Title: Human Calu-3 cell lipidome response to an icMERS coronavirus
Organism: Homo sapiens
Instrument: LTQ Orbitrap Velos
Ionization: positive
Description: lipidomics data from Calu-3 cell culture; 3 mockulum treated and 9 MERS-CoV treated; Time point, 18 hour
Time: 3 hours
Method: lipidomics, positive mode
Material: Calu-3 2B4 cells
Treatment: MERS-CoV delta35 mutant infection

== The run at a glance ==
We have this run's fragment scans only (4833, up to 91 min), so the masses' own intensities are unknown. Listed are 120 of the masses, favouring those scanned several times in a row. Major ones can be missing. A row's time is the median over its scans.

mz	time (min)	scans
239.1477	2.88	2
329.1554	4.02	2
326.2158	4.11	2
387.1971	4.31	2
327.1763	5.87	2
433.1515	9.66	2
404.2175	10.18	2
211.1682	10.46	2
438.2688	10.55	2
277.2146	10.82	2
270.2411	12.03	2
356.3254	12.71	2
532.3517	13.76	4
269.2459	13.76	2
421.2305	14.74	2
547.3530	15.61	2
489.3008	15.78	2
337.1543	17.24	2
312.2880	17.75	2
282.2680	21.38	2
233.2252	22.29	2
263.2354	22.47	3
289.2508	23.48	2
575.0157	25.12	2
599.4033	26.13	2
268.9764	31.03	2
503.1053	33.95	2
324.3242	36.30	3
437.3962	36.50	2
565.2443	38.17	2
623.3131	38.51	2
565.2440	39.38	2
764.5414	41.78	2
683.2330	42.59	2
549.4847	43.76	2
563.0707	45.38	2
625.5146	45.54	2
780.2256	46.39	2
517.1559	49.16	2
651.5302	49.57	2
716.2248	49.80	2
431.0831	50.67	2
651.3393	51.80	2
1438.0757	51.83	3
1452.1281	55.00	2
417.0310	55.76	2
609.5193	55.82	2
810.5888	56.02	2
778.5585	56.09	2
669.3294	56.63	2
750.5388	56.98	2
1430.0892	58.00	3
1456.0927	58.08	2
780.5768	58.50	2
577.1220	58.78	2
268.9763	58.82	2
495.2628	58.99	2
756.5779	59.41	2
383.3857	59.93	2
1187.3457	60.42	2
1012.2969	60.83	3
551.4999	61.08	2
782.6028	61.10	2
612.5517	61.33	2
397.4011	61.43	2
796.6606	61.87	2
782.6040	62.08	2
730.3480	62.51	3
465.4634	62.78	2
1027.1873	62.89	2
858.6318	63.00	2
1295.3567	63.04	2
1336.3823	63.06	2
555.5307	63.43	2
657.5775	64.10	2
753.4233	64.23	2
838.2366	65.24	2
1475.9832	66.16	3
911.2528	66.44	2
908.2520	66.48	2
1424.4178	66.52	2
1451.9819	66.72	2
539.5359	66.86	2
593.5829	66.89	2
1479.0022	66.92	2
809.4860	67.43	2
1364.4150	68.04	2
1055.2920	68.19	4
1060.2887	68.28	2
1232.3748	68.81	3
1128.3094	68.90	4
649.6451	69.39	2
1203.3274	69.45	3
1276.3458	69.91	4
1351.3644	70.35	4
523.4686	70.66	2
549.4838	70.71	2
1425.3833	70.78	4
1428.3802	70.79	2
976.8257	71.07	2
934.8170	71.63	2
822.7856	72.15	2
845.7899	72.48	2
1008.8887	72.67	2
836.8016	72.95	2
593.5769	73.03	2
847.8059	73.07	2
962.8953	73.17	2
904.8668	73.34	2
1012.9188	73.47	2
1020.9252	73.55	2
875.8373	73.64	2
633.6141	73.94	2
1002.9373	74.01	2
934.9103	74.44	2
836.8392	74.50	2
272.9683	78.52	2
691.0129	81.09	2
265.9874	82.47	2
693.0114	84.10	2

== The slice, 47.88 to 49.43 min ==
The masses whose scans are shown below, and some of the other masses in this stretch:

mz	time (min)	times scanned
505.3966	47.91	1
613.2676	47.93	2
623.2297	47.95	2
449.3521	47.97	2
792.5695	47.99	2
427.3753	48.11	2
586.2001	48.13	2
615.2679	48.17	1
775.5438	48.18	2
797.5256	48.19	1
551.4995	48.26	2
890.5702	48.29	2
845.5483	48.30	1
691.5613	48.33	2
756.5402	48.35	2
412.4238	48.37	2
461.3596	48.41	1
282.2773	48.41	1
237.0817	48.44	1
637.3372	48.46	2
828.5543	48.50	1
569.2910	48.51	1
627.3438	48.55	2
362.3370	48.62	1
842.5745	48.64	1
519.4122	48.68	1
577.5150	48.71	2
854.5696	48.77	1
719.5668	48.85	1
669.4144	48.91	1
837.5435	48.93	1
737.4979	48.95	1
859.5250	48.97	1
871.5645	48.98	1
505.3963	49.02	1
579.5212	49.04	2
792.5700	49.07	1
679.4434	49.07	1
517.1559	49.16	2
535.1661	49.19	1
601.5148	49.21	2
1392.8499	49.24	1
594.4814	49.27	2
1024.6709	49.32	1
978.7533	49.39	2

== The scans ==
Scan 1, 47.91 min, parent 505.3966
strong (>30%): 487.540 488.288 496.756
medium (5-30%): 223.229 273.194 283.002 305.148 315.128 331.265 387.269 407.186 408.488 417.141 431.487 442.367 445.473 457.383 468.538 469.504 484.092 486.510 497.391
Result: Ion formula probably C30H53N2O4+. This scan alone may not settle the call.

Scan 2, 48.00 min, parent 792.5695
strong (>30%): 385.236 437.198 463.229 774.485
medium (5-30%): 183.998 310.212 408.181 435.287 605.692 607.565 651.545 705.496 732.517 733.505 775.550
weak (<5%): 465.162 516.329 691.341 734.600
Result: Ion formula probably C42H83NO10P+.

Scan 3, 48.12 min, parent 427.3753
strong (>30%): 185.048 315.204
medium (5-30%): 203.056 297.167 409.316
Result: Composition C26H51O4+; not identified further. This scan alone may not settle the call. Some main peaks are unassigned, so the spectrum may be mixed.

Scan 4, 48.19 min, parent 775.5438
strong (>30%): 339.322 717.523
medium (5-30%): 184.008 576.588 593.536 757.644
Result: Ion formula probably C42H80O10P+. This scan alone may not settle the call. Some main peaks are unassigned, so the spectrum may be mixed.

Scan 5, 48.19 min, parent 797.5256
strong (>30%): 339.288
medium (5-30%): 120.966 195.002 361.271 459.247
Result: Ion formula probably C42H79NaO10P+.
Peaks:
m/z 459.247 C21H41NaO7P+
m/z 361.271 C21H38NaO3+
m/z 339.288 C21H39O3+
m/z 195.002 C3H9NaO6P+

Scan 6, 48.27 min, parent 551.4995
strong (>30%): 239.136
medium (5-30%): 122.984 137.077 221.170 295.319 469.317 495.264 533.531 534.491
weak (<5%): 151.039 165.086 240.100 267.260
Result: Composition C35H67O4+; not identified further. This scan alone may not settle the call.

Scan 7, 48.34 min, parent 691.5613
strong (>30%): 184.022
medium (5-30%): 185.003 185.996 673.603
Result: Reads as inorganic or metal-containing ion. This scan alone may not settle the call. Estimated probability 0.78.

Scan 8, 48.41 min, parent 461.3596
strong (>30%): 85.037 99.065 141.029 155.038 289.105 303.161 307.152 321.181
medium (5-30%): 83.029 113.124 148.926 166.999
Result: Composition C29H49O4+; not identified further. This scan alone may not settle the call. Some main peaks are unassigned, so the spectrum may be mixed.

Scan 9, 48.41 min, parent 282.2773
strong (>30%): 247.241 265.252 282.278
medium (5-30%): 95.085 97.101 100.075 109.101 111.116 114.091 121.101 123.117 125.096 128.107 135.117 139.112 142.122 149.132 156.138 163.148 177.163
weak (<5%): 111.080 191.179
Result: A weak lead: FA 18:1 amide, C18H35NO, [M+H]+. Estimated probability 0.61.
Peaks:
m/z 282.278 C18H36NO+ (precursor)
m/z 265.252 C18H33O+ (loss of NH3)
m/z 247.241 C18H31+ (loss of H2O + NH3)
m/z 156.138 C9H18NO+ (loss of C9H18)
m/z 149.132 C11H17+
m/z 142.122 C8H16NO+ (loss of C10H20)
m/z 139.112 C9H15O+ (loss of C9H21N)
m/z 135.117 C10H15+
m/z 128.107 C7H14NO+ (loss of C11H22)
m/z 125.096 C8H13O+ (loss of C10H23N)
m/z 123.117 C9H15+ (loss of C9H21NO)
m/z 121.101 C9H13+
m/z 114.091 C6H12NO+ (loss of C12H24)
m/z 111.116 C8H15+ (loss of C10H21NO)
m/z 111.080 C7H11O+ (loss of C11H25N)
m/z 109.101 C8H13+ (loss of C10H23NO)
m/z 100.075 C5H10NO+ (loss of C13H26)
m/z 97.101 C7H13+ (loss of C11H23NO)
m/z 95.085 C7H11+ (loss of C11H25NO)

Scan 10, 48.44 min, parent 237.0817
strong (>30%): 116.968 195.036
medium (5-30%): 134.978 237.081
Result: Reads as inorganic or metal-containing ion. Estimated probability 0.93.

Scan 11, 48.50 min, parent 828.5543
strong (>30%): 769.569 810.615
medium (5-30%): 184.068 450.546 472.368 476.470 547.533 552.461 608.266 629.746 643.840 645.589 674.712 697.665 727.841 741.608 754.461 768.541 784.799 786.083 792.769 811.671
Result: Ion formula probably C41H83NO13P+. Another ion of the same compound would help confirm this.

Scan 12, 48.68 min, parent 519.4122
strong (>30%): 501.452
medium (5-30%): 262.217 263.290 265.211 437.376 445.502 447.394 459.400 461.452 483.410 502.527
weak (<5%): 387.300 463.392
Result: Ion formula probably C31H55N2O4+. This scan alone may not settle the call.

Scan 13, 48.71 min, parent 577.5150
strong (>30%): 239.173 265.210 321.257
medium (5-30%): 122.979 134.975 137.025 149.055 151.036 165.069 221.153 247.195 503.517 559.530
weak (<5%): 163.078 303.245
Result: Ion formula probably C37H69O4+.

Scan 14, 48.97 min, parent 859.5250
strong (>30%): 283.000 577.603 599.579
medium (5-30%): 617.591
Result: A weak lead: PI 34:1, C43H81O13P, [M+Na]+. This scan alone may not settle the call. Estimated probability 0.68.

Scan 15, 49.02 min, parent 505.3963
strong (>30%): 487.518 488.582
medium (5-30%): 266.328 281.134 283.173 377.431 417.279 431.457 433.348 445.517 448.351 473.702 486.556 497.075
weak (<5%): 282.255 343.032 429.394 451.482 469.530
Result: Reads as siloxane background ion. This scan alone may not settle the call. Estimated probability 0.93.

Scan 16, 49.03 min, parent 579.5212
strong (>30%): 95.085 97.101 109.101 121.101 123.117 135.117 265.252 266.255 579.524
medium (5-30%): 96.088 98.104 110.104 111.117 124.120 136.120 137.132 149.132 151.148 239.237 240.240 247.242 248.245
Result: Low-mass fragments fit 151.148 C11H19+, 149.132 C11H17+, 137.132 C10H17+, 135.117 C10H15+, 123.117 C9H15+, 121.101 C9H13+, 111.117 C8H15+, 109.101 C8H13+, 97.101 C7H13+, 95.085 C7H11+. Tentative formulas, best first: C39H67N2O+, score 0.13.

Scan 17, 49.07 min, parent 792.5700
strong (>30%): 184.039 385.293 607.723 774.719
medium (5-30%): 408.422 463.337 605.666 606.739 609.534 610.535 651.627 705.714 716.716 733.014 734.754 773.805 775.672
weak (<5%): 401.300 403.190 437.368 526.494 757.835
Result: Ion formula probably C42H83NO10P+. Estimated probability 0.66.
Peaks:
m/z 609.534 C38H74O3P+ (loss of C4H9NO7)
m/z 385.293 C22H41O5+
m/z 184.039 C11H6NO2+

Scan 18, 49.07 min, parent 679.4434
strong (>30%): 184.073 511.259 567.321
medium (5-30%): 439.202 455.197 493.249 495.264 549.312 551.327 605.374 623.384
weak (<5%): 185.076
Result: Precursor loses C4H8 to 623.384. Tentative formulas, best first: C42H64O5P+, score 0.33.

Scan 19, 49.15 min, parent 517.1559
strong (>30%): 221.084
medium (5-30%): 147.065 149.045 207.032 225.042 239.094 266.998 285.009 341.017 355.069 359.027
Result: Reads as siloxane background ion. Estimated probability 0.95.

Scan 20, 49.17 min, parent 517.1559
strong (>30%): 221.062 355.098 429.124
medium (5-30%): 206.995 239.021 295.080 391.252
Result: Reads as siloxane background ion. This scan alone may not settle the call. Estimated probability 0.93.

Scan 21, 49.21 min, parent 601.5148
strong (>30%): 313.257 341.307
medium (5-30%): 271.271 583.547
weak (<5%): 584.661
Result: Ion formula probably C39H69O4+. This scan alone may not settle the call. Some main peaks are unassigned, so the spectrum may be mixed.

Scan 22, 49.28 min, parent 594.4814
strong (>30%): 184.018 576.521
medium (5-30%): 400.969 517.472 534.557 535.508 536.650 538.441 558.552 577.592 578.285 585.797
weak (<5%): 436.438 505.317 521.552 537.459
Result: Composition C32H69NO6P+; not identified further. This scan alone may not settle the call.

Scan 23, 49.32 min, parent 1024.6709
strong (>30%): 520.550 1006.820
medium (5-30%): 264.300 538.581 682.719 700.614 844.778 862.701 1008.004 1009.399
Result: Ion formula probably C52H98NO18+. This scan alone may not settle the call. Some main peaks are unassigned, so the spectrum may be mixed.

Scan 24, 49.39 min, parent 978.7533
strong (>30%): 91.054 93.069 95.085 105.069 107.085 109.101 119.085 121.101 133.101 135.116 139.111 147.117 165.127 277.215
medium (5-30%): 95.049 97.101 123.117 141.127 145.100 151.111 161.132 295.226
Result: C57H104NO11+; most likely C57H100O11 as [M+NH4]+. No structure assigned. Estimated probability 0.75. Likely class: Glycerolipids.
Peaks:
m/z 295.226 C18H31O3+
m/z 277.215 C18H29O2+
m/z 165.127 C11H17O+
m/z 161.132 C12H17+
m/z 151.111 C10H15O+
m/z 147.117 C11H15+
m/z 145.100 C11H13+
m/z 141.127 C9H17O+
m/z 139.111 C9H15O+
m/z 135.116 C10H15+
m/z 133.101 C10H13+
m/z 123.117 C9H15+
m/z 121.101 C9H13+
m/z 119.085 C9H11+
m/z 109.101 C8H13+
m/z 107.085 C8H11+
m/z 105.069 C8H9+
m/z 97.101 C7H13+
m/z 95.085 C7H11+
m/z 95.049 C6H7O+
m/z 93.069 C7H9+
m/z 91.054 C7H7+

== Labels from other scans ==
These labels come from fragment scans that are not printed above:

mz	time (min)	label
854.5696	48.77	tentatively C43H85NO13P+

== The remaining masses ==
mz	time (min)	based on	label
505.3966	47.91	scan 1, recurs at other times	tentatively C30H53N2O4+ (perhaps background, or a peak's tail)
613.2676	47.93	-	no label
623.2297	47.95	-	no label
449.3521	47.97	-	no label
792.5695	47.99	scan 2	tentatively C42H83NO10P+
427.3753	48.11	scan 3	probably C26H51O4+ (the spectrum may be mixed)
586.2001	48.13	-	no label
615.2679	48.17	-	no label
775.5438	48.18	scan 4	tentatively C42H80O10P+ (the spectrum may be mixed)
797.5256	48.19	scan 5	tentatively C42H79NaO10P+
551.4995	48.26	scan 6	probably C35H67O4+
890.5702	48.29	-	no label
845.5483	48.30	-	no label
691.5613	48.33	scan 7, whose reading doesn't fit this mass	no label
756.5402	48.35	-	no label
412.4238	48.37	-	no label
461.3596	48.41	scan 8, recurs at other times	probably C29H49O4+ (the spectrum may be mixed) (perhaps background, or a peak's tail)
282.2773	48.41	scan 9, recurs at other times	tentatively FA 18:1 amide, C18H35NO [M+H]+, usually a lab contaminant (perhaps background, or a peak's tail)
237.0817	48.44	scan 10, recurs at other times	probably an inorganic or metal-containing ion (perhaps background, or a peak's tail)
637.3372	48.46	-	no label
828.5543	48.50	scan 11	tentatively C41H83NO13P+
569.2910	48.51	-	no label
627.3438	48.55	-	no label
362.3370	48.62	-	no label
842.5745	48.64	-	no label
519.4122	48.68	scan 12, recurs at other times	tentatively C31H55N2O4+ (perhaps background, or a peak's tail)
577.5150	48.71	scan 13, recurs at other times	tentatively C37H69O4+ (perhaps background, or a peak's tail)
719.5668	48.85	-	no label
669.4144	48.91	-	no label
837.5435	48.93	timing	probably [M+H]+ of the molecule that gives 859.5250 (tentatively PI 34:1)
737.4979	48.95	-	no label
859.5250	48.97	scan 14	tentatively PI 34:1, C43H81O13P [M+Na]+
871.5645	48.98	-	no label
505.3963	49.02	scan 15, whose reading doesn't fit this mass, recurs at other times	no label (perhaps background, or a peak's tail)
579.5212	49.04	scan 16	no label
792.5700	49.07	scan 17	tentatively C42H83NO10P+
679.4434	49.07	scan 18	no label
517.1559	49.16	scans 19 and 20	probably a siloxane background ion
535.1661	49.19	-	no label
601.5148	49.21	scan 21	tentatively C39H69O4+ (the spectrum may be mixed)
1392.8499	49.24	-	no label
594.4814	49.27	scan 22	probably C32H69NO6P+
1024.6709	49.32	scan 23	tentatively C52H98NO18+ (the spectrum may be mixed)
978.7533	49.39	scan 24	probably C57H100O11 [M+NH4]+

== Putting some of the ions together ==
- At 48.97 min, 2 masses probably come from one molecule, tentatively PI 34:1 (C43H81O13P): 859.5250 [M+Na]+ and 837.5435 [M+H]+.